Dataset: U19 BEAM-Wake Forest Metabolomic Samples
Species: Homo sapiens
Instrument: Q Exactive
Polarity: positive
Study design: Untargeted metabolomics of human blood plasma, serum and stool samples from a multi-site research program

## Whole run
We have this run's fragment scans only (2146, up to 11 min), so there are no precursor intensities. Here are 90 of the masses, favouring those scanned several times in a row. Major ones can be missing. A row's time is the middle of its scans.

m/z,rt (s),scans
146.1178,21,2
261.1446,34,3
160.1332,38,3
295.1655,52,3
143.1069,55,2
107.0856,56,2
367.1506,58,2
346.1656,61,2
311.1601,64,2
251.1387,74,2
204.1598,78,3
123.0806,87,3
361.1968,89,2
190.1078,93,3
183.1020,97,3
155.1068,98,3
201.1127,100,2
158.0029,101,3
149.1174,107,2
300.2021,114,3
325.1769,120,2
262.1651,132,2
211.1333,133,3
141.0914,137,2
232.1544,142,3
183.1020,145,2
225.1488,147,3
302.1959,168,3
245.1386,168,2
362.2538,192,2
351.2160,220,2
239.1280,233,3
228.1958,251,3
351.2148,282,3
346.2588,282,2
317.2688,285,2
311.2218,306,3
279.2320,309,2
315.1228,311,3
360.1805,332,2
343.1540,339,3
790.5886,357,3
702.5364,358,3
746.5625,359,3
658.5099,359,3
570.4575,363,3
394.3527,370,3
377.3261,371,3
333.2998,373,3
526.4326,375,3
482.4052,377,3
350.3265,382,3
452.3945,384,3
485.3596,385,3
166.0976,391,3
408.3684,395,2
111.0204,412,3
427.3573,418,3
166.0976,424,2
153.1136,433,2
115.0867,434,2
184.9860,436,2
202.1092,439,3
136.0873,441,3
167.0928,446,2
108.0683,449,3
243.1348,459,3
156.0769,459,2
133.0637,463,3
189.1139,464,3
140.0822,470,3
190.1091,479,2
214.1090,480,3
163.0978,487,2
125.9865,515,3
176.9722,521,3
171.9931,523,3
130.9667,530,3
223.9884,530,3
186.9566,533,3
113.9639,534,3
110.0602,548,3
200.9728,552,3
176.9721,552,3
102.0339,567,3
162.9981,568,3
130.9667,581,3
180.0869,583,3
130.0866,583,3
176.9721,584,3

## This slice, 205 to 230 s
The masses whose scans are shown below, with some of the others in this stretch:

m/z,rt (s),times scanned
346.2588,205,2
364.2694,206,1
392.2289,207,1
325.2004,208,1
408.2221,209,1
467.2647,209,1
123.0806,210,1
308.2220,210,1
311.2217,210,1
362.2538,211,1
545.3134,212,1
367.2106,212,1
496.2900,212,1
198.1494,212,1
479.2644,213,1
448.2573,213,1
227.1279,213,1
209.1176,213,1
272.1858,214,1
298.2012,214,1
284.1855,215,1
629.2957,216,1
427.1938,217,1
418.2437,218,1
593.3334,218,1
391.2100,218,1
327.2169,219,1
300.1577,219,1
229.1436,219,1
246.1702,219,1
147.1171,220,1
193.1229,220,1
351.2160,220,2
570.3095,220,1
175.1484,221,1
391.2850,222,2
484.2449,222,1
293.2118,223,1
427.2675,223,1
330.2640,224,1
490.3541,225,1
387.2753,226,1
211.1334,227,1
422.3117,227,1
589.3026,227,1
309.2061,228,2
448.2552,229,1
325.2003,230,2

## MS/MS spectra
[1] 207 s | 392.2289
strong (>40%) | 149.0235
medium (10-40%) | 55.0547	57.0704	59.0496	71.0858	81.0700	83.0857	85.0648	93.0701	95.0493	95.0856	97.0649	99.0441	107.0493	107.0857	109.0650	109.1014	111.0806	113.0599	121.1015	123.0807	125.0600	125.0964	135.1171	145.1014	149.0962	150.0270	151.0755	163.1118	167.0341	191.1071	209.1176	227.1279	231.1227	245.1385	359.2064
Tentative composition C18H34NO8+. This ion alone may not settle the call.
Assigned peaks:
  55.0547 C4H7+
  57.0704 C4H9+
  59.0496 C3H7O+
  71.0858 C5H11+
  81.0700 C6H9+
  83.0857 C6H11+
  85.0648 C5H9O+
  93.0701 C7H9+
  95.0493 C6H7O+
  95.0856 C7H11+
  97.0649 C6H9O+
  99.0441 C5H7O2+
  107.0493 C7H7O+
  107.0857 C8H11+
  109.0650 C7H9O+
  109.1014 C8H13+
  111.0806 C7H11O+
  113.0599 C6H9O2+
  121.1015 C9H13+
  123.0807 C8H11O+
  125.0600 C7H9O2+
  125.0964 C8H13O+
  135.1171 C10H15+
  145.1014 C11H13+
  149.0235 C8H5O3+
  149.0962 C10H13O+
  151.0755 C9H11O2+
  163.1118 C11H15O+
  167.0341 C8H7O4+
  191.1071 C12H15O2+
  209.1176 C12H17O3+
  227.1279 C12H19O4+
  231.1227 C11H19O5+
  245.1385 C12H21O5+

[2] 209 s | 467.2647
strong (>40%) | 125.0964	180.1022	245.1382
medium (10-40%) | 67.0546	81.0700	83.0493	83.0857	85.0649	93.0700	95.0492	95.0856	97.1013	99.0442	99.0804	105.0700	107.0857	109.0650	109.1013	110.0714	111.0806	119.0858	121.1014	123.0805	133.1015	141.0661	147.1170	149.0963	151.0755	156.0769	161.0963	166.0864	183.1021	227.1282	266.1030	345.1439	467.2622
Fragments with one fitting formula: 156.0769 C6H10N3O2+, 149.0963 C10H13O+, 147.1170 C11H15+, 141.0661 C6H9N2O2+, 133.1015 C10H13+, 125.0964 C8H13O+, 123.0805 C8H11O+, 121.1014 C9H13+, 119.0858 C9H11+, 111.0806 C7H11O+, 110.0714 C5H8N3+, 109.1013 C8H13+, 109.0650 C7H9O+, 107.0857 C8H11+, 105.0700 C8H9+, 99.0804 C6H11O+, 99.0442 C5H7O2+, 97.1013 C7H13+, 95.0856 C7H11+, 95.0492 C6H7O+, 93.0700 C7H9+, 85.0649 C5H9O+, 83.0857 C6H11+, 83.0493 C5H7O+, 81.0700 C6H9+, 67.0546 C5H7+. No confident formula. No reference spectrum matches.

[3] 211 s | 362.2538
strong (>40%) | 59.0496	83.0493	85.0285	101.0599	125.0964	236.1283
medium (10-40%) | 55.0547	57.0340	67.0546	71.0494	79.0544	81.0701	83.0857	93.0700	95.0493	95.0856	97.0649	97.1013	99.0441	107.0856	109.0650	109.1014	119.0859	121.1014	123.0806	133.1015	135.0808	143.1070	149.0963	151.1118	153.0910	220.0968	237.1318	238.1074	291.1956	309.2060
Ion C18H36NO6+, likely [M+NH4]+ of C18H32O6; structure open.
Assigned peaks:
  55.0547 C4H7+
  57.0340 C3H5O+
  59.0496 C3H7O+
  67.0546 C5H7+
  71.0494 C4H7O+
  79.0544 C6H7+
  81.0701 C6H9+
  83.0493 C5H7O+
  83.0857 C6H11+
  85.0285 C4H5O2+
  93.0700 C7H9+
  95.0493 C6H7O+
  95.0856 C7H11+
  97.0649 C6H9O+
  97.1013 C7H13+
  99.0441 C5H7O2+
  101.0599 C5H9O2+
  107.0856 C8H11+
  109.0650 C7H9O+
  109.1014 C8H13+
  119.0859 C9H11+
  121.1014 C9H13+
  123.0806 C8H11O+
  125.0964 C8H13O+
  133.1015 C10H13+
  135.0808 C9H11O+
  143.1070 C8H15O2+
  149.0963 C10H13O+
  151.1118 C10H15O+
  153.0910 C9H13O2+
  291.1956 C18H27O3+
  309.2060 C18H29O4+

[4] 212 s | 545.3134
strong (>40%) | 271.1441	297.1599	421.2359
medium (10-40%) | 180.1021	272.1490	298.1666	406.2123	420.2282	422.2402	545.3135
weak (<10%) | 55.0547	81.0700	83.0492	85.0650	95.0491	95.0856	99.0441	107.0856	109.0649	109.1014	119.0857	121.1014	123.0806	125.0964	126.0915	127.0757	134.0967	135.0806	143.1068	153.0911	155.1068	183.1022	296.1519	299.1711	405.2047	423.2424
Fragments with one fitting formula: 125.0964 C8H13O+, 123.0806 C8H11O+, 109.0649 C7H9O+, 107.0856 C8H11+, 99.0441 C5H7O2+, 95.0491 C6H7O+, 83.0492 C5H7O+, 81.0700 C6H9+. No confident formula. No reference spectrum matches.

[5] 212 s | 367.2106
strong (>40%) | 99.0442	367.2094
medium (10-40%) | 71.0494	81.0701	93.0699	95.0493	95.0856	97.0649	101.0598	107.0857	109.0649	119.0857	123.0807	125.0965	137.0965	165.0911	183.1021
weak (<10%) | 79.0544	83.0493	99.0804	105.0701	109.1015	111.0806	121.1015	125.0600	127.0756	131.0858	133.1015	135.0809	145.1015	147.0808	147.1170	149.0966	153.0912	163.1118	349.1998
Comes out with scan 3, and the two masses fit one molecule, C18H32O6, as [M+NH4]+ there and [M+Na]+ here. That would make the ion C18H32NaO6+.
Assigned peaks:
  71.0494 C4H7O+
  79.0544 C6H7+
  81.0701 C6H9+
  83.0493 C5H7O+
  93.0699 C7H9+
  95.0493 C6H7O+
  95.0856 C7H11+
  97.0649 C6H9O+
  99.0442 C5H7O2+
  99.0804 C6H11O+
  101.0598 C5H9O2+
  105.0701 C8H9+
  107.0857 C8H11+
  109.0649 C7H9O+
  109.1015 C8H13+
  111.0806 C7H11O+
  119.0857 C9H11+
  121.1015 C9H13+
  123.0807 C8H11O+
  125.0600 C7H9O2+
  125.0965 C8H13O+
  127.0756 C7H11O2+
  131.0858 C10H11+
  133.1015 C10H13+
  135.0809 C9H11O+
  137.0965 C9H13O+
  145.1015 C11H13+
  147.0808 C10H11O+
  147.1170 C11H15+
  149.0966 C10H13O+
  153.0912 C9H13O2+
  163.1118 C11H15O+
  165.0911 C10H13O2+
  183.1021 C10H15O3+
  349.1998 C18H30NaO5+
  367.2094 C18H32NaO6+ (precursor)

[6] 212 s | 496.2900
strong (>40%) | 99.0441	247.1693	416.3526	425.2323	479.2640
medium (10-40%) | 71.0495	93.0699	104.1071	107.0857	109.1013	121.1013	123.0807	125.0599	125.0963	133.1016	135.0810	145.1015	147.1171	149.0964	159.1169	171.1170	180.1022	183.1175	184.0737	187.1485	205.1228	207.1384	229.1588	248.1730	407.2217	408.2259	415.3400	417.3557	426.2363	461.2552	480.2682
Ion formula C26H42NO8+; adduct and structure open.
Assigned peaks:
  71.0495 C4H7O+
  93.0699 C7H9+
  99.0441 C5H7O2+
  107.0857 C8H11+
  109.1013 C8H13+
  121.1013 C9H13+
  123.0807 C8H11O+
  125.0599 C7H9O2+
  125.0963 C8H13O+
  133.1016 C10H13+
  135.0810 C9H11O+
  145.1015 C11H13+
  147.1171 C11H15+
  149.0964 C10H13O+
  159.1169 C12H15+
  171.1170 C13H15+
  180.1022 C10H14NO2+
  183.1175 C14H15+
  187.1485 C14H19+
  205.1228 C13H17O2+
  207.1384 C13H19O2+
  229.1588 C16H21O+
  247.1693 C16H23O2+
  407.2217 C26H31O4+
  425.2323 C26H33O5+
  461.2552 C26H37O7+
  479.2640 C26H39O8+

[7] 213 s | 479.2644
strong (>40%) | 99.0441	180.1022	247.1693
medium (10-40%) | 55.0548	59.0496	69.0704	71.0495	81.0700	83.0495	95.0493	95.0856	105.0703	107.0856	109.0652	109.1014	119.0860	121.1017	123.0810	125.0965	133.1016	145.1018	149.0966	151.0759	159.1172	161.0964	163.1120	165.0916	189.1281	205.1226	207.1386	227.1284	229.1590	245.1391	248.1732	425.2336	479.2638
Ion C26H39O8+, likely [M+H]+ of C26H38O8; structure open.
Assigned peaks:
  55.0548 C4H7+
  59.0496 C3H7O+
  69.0704 C5H9+
  71.0495 C4H7O+
  81.0700 C6H9+
  83.0495 C5H7O+
  95.0493 C6H7O+
  95.0856 C7H11+
  99.0441 C5H7O2+
  105.0703 C8H9+
  107.0856 C8H11+
  109.0652 C7H9O+
  109.1014 C8H13+
  119.0860 C9H11+
  121.1017 C9H13+
  123.0810 C8H11O+
  125.0965 C8H13O+
  133.1016 C10H13+
  145.1018 C11H13+
  149.0966 C10H13O+
  151.0759 C9H11O2+
  159.1172 C12H15+
  161.0964 C11H13O+
  163.1120 C11H15O+
  165.0916 C10H13O2+
  189.1281 C13H17O+
  205.1226 C13H17O2+
  207.1386 C13H19O2+
  227.1284 C12H19O4+
  229.1590 C16H21O+
  245.1391 C12H21O5+
  247.1693 C16H23O2+
  425.2336 C26H33O5+
  479.2638 C26H39O8+ (precursor)

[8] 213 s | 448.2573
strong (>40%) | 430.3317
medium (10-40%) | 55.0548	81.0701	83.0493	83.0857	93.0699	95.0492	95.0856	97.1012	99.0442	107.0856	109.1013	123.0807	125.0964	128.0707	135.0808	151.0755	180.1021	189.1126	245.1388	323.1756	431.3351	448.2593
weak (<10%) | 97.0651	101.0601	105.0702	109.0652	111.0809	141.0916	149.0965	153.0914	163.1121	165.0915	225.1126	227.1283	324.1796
Fragments with one fitting formula: 165.0915 C10H13O2+, 163.1121 C11H15O+, 153.0914 C9H13O2+, 151.0755 C9H11O2+, 149.0965 C10H13O+, 141.0916 C8H13O2+, 135.0808 C9H11O+, 128.0707 C6H10NO2+, 125.0964 C8H13O+, 123.0807 C8H11O+, 111.0809 C7H11O+, 109.1013 C8H13+, 109.0652 C7H9O+, 107.0856 C8H11+, 105.0702 C8H9+, 101.0601 C5H9O2+, 99.0442 C5H7O2+, 97.1012 C7H13+, 97.0651 C6H9O+, 95.0856 C7H11+, 95.0492 C6H7O+, 93.0699 C7H9+, 83.0857 C6H11+, 83.0493 C5H7O+, 81.0701 C6H9+, 55.0548 C4H7+. No confident formula. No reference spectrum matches.

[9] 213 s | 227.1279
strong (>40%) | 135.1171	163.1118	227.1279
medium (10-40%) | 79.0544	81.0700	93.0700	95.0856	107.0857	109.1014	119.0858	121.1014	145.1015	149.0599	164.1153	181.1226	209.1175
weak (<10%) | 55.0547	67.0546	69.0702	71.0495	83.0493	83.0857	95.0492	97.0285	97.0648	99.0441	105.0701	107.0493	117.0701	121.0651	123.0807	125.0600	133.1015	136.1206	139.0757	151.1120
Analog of Dodecanedioic acid (O=C(O)CCCCCCCCCCC(=O)O); mass difference -4.0313, -H4. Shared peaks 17, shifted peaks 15. Formula C12H18O4, [M+H]+. The link is tentative.
Assigned peaks:
  55.0547 C4H7+
  67.0546 C5H7+
  69.0702 C5H9+
  71.0495 C4H7O+
  79.0544 C6H7+
  81.0700 C6H9+
  83.0493 C5H7O+
  83.0857 C6H11+
  93.0700 C7H9+
  95.0492 C6H7O+
  95.0856 C7H11+
  97.0285 C5H5O2+
  97.0648 C6H9O+
  105.0701 C8H9+
  107.0493 C7H7O+
  107.0857 C8H11+
  109.1014 C8H13+
  117.0701 C9H9+
  119.0858 C9H11+
  121.0651 C8H9O+
  121.1014 C9H13+
  125.0600 C7H9O2+
  133.1015 C10H13+
  135.1171 C10H15+
  145.1015 C11H13+
  163.1118 C11H15O+
  181.1226 C11H17O2+
  209.1175 C12H17O3+
  227.1279 C12H19O4+ (precursor)

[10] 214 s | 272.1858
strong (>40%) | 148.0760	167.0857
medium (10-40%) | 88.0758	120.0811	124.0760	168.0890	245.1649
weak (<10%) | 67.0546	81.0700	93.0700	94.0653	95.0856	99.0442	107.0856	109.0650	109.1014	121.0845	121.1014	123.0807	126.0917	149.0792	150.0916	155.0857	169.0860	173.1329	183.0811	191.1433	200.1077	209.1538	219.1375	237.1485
Tentative composition C14H26NO4+.
Assigned peaks:
  81.0700 C6H9+
  93.0700 C7H9+
  95.0856 C7H11+
  209.1538 C13H21O2+

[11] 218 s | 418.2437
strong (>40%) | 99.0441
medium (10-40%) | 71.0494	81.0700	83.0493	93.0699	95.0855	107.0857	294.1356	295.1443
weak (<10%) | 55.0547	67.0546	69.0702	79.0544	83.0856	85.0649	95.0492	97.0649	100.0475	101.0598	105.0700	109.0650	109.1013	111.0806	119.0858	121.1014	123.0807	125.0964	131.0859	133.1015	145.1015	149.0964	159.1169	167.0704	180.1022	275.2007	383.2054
Ion C20H36NO8+, likely [M+NH4]+ of C20H32O8; structure open.
Assigned peaks:
  55.0547 C4H7+
  67.0546 C5H7+
  69.0702 C5H9+
  71.0494 C4H7O+
  79.0544 C6H7+
  81.0700 C6H9+
  83.0493 C5H7O+
  83.0856 C6H11+
  85.0649 C5H9O+
  93.0699 C7H9+
  95.0492 C6H7O+
  95.0855 C7H11+
  97.0649 C6H9O+
  99.0441 C5H7O2+
  101.0598 C5H9O2+
  105.0700 C8H9+
  107.0857 C8H11+
  109.0650 C7H9O+
  109.1013 C8H13+
  111.0806 C7H11O+
  119.0858 C9H11+
  121.1014 C9H13+
  123.0807 C8H11O+
  125.0964 C8H13O+
  131.0859 C10H11+
  133.1015 C10H13+
  145.1015 C11H13+
  149.0964 C10H13O+
  159.1169 C12H15+
  167.0704 C9H11O3+
  180.1022 C10H14NO2+
  275.2007 C18H27O2+

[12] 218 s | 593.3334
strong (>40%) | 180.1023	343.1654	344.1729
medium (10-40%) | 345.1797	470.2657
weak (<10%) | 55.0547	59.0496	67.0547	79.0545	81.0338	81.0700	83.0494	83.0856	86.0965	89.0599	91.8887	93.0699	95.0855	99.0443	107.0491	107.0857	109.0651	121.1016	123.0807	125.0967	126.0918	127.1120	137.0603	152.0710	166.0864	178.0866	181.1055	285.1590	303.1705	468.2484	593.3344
Ion C33H45N4O6+, likely [M+H]+ of C33H44N4O6; structure open.
Ranked candidates for C33H44N4O6 [M+H]+:
  Urobilinogen, CCC1=C(C)C(Cc2[nH]c(Cc3[nH]c(CC4NC(=O)C(C)=C4CC)c(C)c3CCC(=O)O)c(CCC(=O)O)c2C)NC1=O: 0.48
  CCC=C(C)C(CC1=NC(=Cc2[nH]c(CC3NC(=O)C(C)=C3CC)c(C)c2CCC(=O)O)C(CCC(=O)O)=C1C)NC=O: 0.11
  not listed: 0.41
Assigned peaks:
  79.0545 C6H7+
  81.0700 C6H9+
  83.0494 C5H7O+
  83.0856 C6H11+
  86.0965 C5H12N+
  93.0699 C7H9+
  107.0857 C8H11+
  109.0651 C7H9O+
  121.1016 C9H13+
  123.0807 C8H11O+
  125.0967 C8H13O+
  126.0918 C7H12NO+
  137.0603 C8H9O2+
  166.0864 C9H12NO2+
  180.1023 C10H14NO2+
  343.1654 C19H23N2O4+
  344.1729 C19H24N2O4+•
  470.2657 C26H36N3O5+
  593.3344 C33H45N4O6+ (precursor)

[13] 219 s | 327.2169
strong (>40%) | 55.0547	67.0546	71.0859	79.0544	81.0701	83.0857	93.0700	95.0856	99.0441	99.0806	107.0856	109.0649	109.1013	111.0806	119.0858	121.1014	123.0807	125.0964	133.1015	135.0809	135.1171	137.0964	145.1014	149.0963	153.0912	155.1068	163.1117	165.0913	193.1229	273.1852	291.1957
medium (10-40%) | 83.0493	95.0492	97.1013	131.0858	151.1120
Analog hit: FA 18:3;O2 | [M+H-H2O]+ | delta +34.0055 | +H2O2. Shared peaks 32, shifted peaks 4. That gives C18H31O5+. Reads as two hydroxyls across a double bond. The scaffold is a hypothesis.
Assigned peaks:
  55.0547 C4H7+
  67.0546 C5H7+
  79.0544 C6H7+
  81.0701 C6H9+
  83.0493 C5H7O+
  83.0857 C6H11+
  93.0700 C7H9+
  95.0492 C6H7O+
  95.0856 C7H11+
  97.1013 C7H13+
  107.0856 C8H11+
  109.0649 C7H9O+
  109.1013 C8H13+
  111.0806 C7H11O+
  119.0858 C9H11+
  121.1014 C9H13+
  123.0807 C8H11O+
  125.0964 C8H13O+
  131.0858 C10H11+
  133.1015 C10H13+
  135.0809 C9H11O+
  135.1171 C10H15+
  137.0964 C9H13O+
  145.1014 C11H13+
  149.0963 C10H13O+
  151.1120 C10H15O+
  153.0912 C9H13O2+
  155.1068 C9H15O2+
  163.1117 C11H15O+
  165.0913 C10H13O2+
  193.1229 C12H17O2+

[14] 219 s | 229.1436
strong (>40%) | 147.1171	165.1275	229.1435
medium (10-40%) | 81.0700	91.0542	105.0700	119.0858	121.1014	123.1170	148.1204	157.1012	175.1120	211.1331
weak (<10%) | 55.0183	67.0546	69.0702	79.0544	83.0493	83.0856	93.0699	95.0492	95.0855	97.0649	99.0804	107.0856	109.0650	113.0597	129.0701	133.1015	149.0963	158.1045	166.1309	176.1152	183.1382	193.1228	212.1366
C12H20O4, [M+H]+: FA 12:2;O2 or an isomer (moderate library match).
Assigned peaks:
  55.0183 C3H3O+
  67.0546 C5H7+
  69.0702 C5H9+
  79.0544 C6H7+
  81.0700 C6H9+
  83.0493 C5H7O+
  83.0856 C6H11+
  91.0542 C7H7+
  93.0699 C7H9+
  95.0492 C6H7O+
  95.0855 C7H11+
  97.0649 C6H9O+
  99.0804 C6H11O+
  105.0700 C8H9+
  107.0856 C8H11+
  109.0650 C7H9O+
  113.0597 C6H9O2+
  119.0858 C9H11+
  121.1014 C9H13+
  123.1170 C9H15+
  129.0701 C10H9+
  133.1015 C10H13+
  147.1171 C11H15+
  157.1012 C12H13+
  165.1275 C11H17O+
  175.1120 C12H15O+
  183.1382 C11H19O2+
  193.1228 C12H17O2+
  229.1435 C12H21O4+ (precursor)

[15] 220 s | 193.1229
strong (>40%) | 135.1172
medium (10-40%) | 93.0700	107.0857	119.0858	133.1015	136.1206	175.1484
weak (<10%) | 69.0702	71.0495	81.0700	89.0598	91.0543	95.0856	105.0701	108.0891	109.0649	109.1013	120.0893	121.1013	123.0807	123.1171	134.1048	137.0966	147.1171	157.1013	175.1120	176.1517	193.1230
Elutes with scan 14, and together they fit one molecule, C12H20O4, as [M+H]+ there and [M+H-2H2O]+ here. The ion is then C12H17O2+.
Assigned peaks:
  81.0700 C6H9+
  93.0700 C7H9+
  95.0856 C7H11+
  105.0701 C8H9+
  107.0857 C8H11+
  119.0858 C9H11+
  123.1171 C9H15+
  133.1015 C10H13+
  135.1172 C10H15+
  137.0966 C9H13O+
  147.1171 C11H15+
  175.1120 C12H15O+
  193.1230 C12H17O2+ (precursor)

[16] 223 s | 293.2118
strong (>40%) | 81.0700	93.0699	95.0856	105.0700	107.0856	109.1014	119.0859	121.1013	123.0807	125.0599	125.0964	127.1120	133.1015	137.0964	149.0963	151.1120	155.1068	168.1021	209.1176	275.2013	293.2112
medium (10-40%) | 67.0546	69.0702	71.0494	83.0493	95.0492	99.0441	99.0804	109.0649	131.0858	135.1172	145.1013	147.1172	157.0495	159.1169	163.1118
Ion formula C18H29O3+; adduct and structure open.
Assigned peaks:
  67.0546 C5H7+
  69.0702 C5H9+
  71.0494 C4H7O+
  81.0700 C6H9+
  83.0493 C5H7O+
  93.0699 C7H9+
  95.0492 C6H7O+
  95.0856 C7H11+
  99.0441 C5H7O2+
  99.0804 C6H11O+
  105.0700 C8H9+
  107.0856 C8H11+
  109.0649 C7H9O+
  109.1014 C8H13+
  119.0859 C9H11+
  121.1013 C9H13+
  123.0807 C8H11O+
  125.0599 C7H9O2+
  125.0964 C8H13O+
  127.1120 C8H15O+
  131.0858 C10H11+
  133.1015 C10H13+
  135.1172 C10H15+
  137.0964 C9H13O+
  145.1013 C11H13+
  147.1172 C11H15+
  149.0963 C10H13O+
  151.1120 C10H15O+
  155.1068 C9H15O2+
  159.1169 C12H15+
  163.1118 C11H15O+
  209.1176 C12H17O3+
  275.2013 C18H27O2+
  293.2112 C18H29O3+ (precursor)

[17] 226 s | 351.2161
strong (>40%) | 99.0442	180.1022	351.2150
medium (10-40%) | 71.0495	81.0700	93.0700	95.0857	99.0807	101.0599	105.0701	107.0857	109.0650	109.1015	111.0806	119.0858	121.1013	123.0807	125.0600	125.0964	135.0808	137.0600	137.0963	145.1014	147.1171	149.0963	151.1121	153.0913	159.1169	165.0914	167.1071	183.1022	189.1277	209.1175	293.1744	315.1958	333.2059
Ion C20H31O5+, likely [M+H]+ of C20H30O5; structure open.
Ranked candidates for C20H30O5 [M+H]+:
  Chalcolactone, CC1CC(C)C(O)C(C)C(=O)CC(=O)OC(C)C(C)C=CC=CC1=O: 0.21
  not listed: 0.79
Assigned peaks:
  71.0495 C4H7O+
  81.0700 C6H9+
  93.0700 C7H9+
  95.0857 C7H11+
  99.0442 C5H7O2+
  99.0807 C6H11O+
  101.0599 C5H9O2+
  105.0701 C8H9+
  107.0857 C8H11+
  109.0650 C7H9O+
  109.1015 C8H13+
  111.0806 C7H11O+
  119.0858 C9H11+
  121.1013 C9H13+
  123.0807 C8H11O+
  125.0600 C7H9O2+
  125.0964 C8H13O+
  135.0808 C9H11O+
  137.0600 C8H9O2+
  137.0963 C9H13O+
  145.1014 C11H13+
  147.1171 C11H15+
  149.0963 C10H13O+
  151.1121 C10H15O+
  153.0913 C9H13O2+
  159.1169 C12H15+
  165.0914 C10H13O2+
  167.1071 C10H15O2+
  183.1022 C10H15O3+
  189.1277 C13H17O+
  209.1175 C12H17O3+
  293.1744 C17H25O4+
  315.1958 C20H27O3+
  333.2059 C20H29O4+
  351.2150 C20H31O5+ (precursor)

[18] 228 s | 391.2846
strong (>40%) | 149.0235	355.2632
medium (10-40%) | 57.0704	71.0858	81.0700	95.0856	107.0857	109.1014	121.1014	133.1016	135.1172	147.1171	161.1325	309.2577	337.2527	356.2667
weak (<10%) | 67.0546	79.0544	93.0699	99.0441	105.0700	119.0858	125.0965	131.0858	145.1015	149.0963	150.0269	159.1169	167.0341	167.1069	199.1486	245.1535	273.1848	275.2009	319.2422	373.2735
Ion formula C24H39O4+; adduct and structure open.
Assigned peaks:
  57.0704 C4H9+
  67.0546 C5H7+
  71.0858 C5H11+
  79.0544 C6H7+
  81.0700 C6H9+
  93.0699 C7H9+
  95.0856 C7H11+
  99.0441 C5H7O2+
  105.0700 C8H9+
  107.0857 C8H11+
  109.1014 C8H13+
  119.0858 C9H11+
  121.1014 C9H13+
  125.0965 C8H13O+
  131.0858 C10H11+
  133.1016 C10H13+
  135.1172 C10H15+
  145.1015 C11H13+
  147.1171 C11H15+
  149.0235 C8H5O3+
  149.0963 C10H13O+
  159.1169 C12H15+
  161.1325 C12H17+
  167.0341 C8H7O4+
  167.1069 C10H15O2+
  199.1486 C15H19+
  245.1535 C16H21O2+
  273.1848 C18H25O2+
  275.2009 C18H27O2+
  309.2577 C23H33+
  319.2422 C24H31+
  337.2527 C24H33O+
  355.2632 C24H35O2+
  373.2735 C24H37O3+

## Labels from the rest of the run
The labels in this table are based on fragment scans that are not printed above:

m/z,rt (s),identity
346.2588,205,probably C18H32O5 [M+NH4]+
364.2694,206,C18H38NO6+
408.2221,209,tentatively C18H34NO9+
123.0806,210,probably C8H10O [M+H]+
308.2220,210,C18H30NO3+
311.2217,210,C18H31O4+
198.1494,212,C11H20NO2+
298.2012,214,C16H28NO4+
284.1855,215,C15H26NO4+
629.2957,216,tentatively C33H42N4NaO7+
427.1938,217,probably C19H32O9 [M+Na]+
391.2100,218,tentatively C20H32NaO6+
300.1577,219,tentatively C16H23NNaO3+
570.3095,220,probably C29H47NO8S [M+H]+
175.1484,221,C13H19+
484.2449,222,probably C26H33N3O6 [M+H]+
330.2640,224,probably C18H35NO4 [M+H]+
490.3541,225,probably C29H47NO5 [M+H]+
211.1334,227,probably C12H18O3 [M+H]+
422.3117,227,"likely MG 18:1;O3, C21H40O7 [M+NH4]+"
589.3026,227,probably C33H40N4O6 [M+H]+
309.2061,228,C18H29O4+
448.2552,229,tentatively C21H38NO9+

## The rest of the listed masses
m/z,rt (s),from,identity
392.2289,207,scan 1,tentatively C18H34NO8+
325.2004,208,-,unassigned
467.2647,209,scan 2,unassigned
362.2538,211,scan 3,probably C18H32O6 [M+NH4]+
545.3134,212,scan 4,unassigned
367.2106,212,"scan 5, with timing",probably [M+Na]+ of the molecule that gives 362.2538 (C18H32O6)
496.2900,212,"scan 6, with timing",probably [M+NH4]+ of the molecule that gives 479.2644 (C26H38O8)
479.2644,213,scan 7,probably C26H38O8 [M+H]+
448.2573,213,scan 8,unassigned
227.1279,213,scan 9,probably C12H18O4 [M+H]+
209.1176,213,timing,probably [M+H-H2O]+ of the molecule that gives 227.1279 (C12H18O4)
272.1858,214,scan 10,tentatively C14H26NO4+
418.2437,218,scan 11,probably C20H32O8 [M+NH4]+
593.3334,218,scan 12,probably C33H44N4O6 [M+H]+
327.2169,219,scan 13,C18H31O5+
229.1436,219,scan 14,"tentatively FA 12:2;O2 or an isomer, C12H20O4 [M+H]+"
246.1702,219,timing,probably [M+NH4]+ of the molecule that gives 229.1436 (tentatively FA 12:2;O2 or an isomer)
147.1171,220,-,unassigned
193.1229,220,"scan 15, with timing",probably [M+H-2H2O]+ of the molecule that gives 229.1436 (tentatively FA 12:2;O2 or an isomer)
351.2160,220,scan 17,probably C20H30O5 [M+H]+
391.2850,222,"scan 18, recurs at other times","C24H39O4+ (perhaps background, or a peak's tail)"
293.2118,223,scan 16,C18H29O3+
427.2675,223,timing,probably [M+Na]+ of the molecule that gives 422.3117 (likely MG 18:1;O3)
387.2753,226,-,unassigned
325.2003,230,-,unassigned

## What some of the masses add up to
- At 211 s, 2 masses probably come from one molecule, C18H32O6: 362.2538 [M+NH4]+ and 367.2106 [M+Na]+.
- At 213 s, 2 masses probably come from one molecule, C26H38O8: 479.2644 [M+H]+ and 496.2900 [M+NH4]+.
- At 213 s, 2 masses probably come from one molecule, C12H18O4: 227.1279 [M+H]+ and 209.1176 [M+H-H2O]+.
- At 219 s, 3 masses probably come from one molecule, tentatively FA 12:2;O2 or an isomer (C12H20O4): 229.1436 [M+H]+, 246.1702 [M+NH4]+ and 193.1229 [M+H-2H2O]+.
- At 227 s, 2 masses probably come from one molecule, likely MG 18:1;O3 (C21H40O7): 422.3117 [M+NH4]+ and 427.2675 [M+Na]+.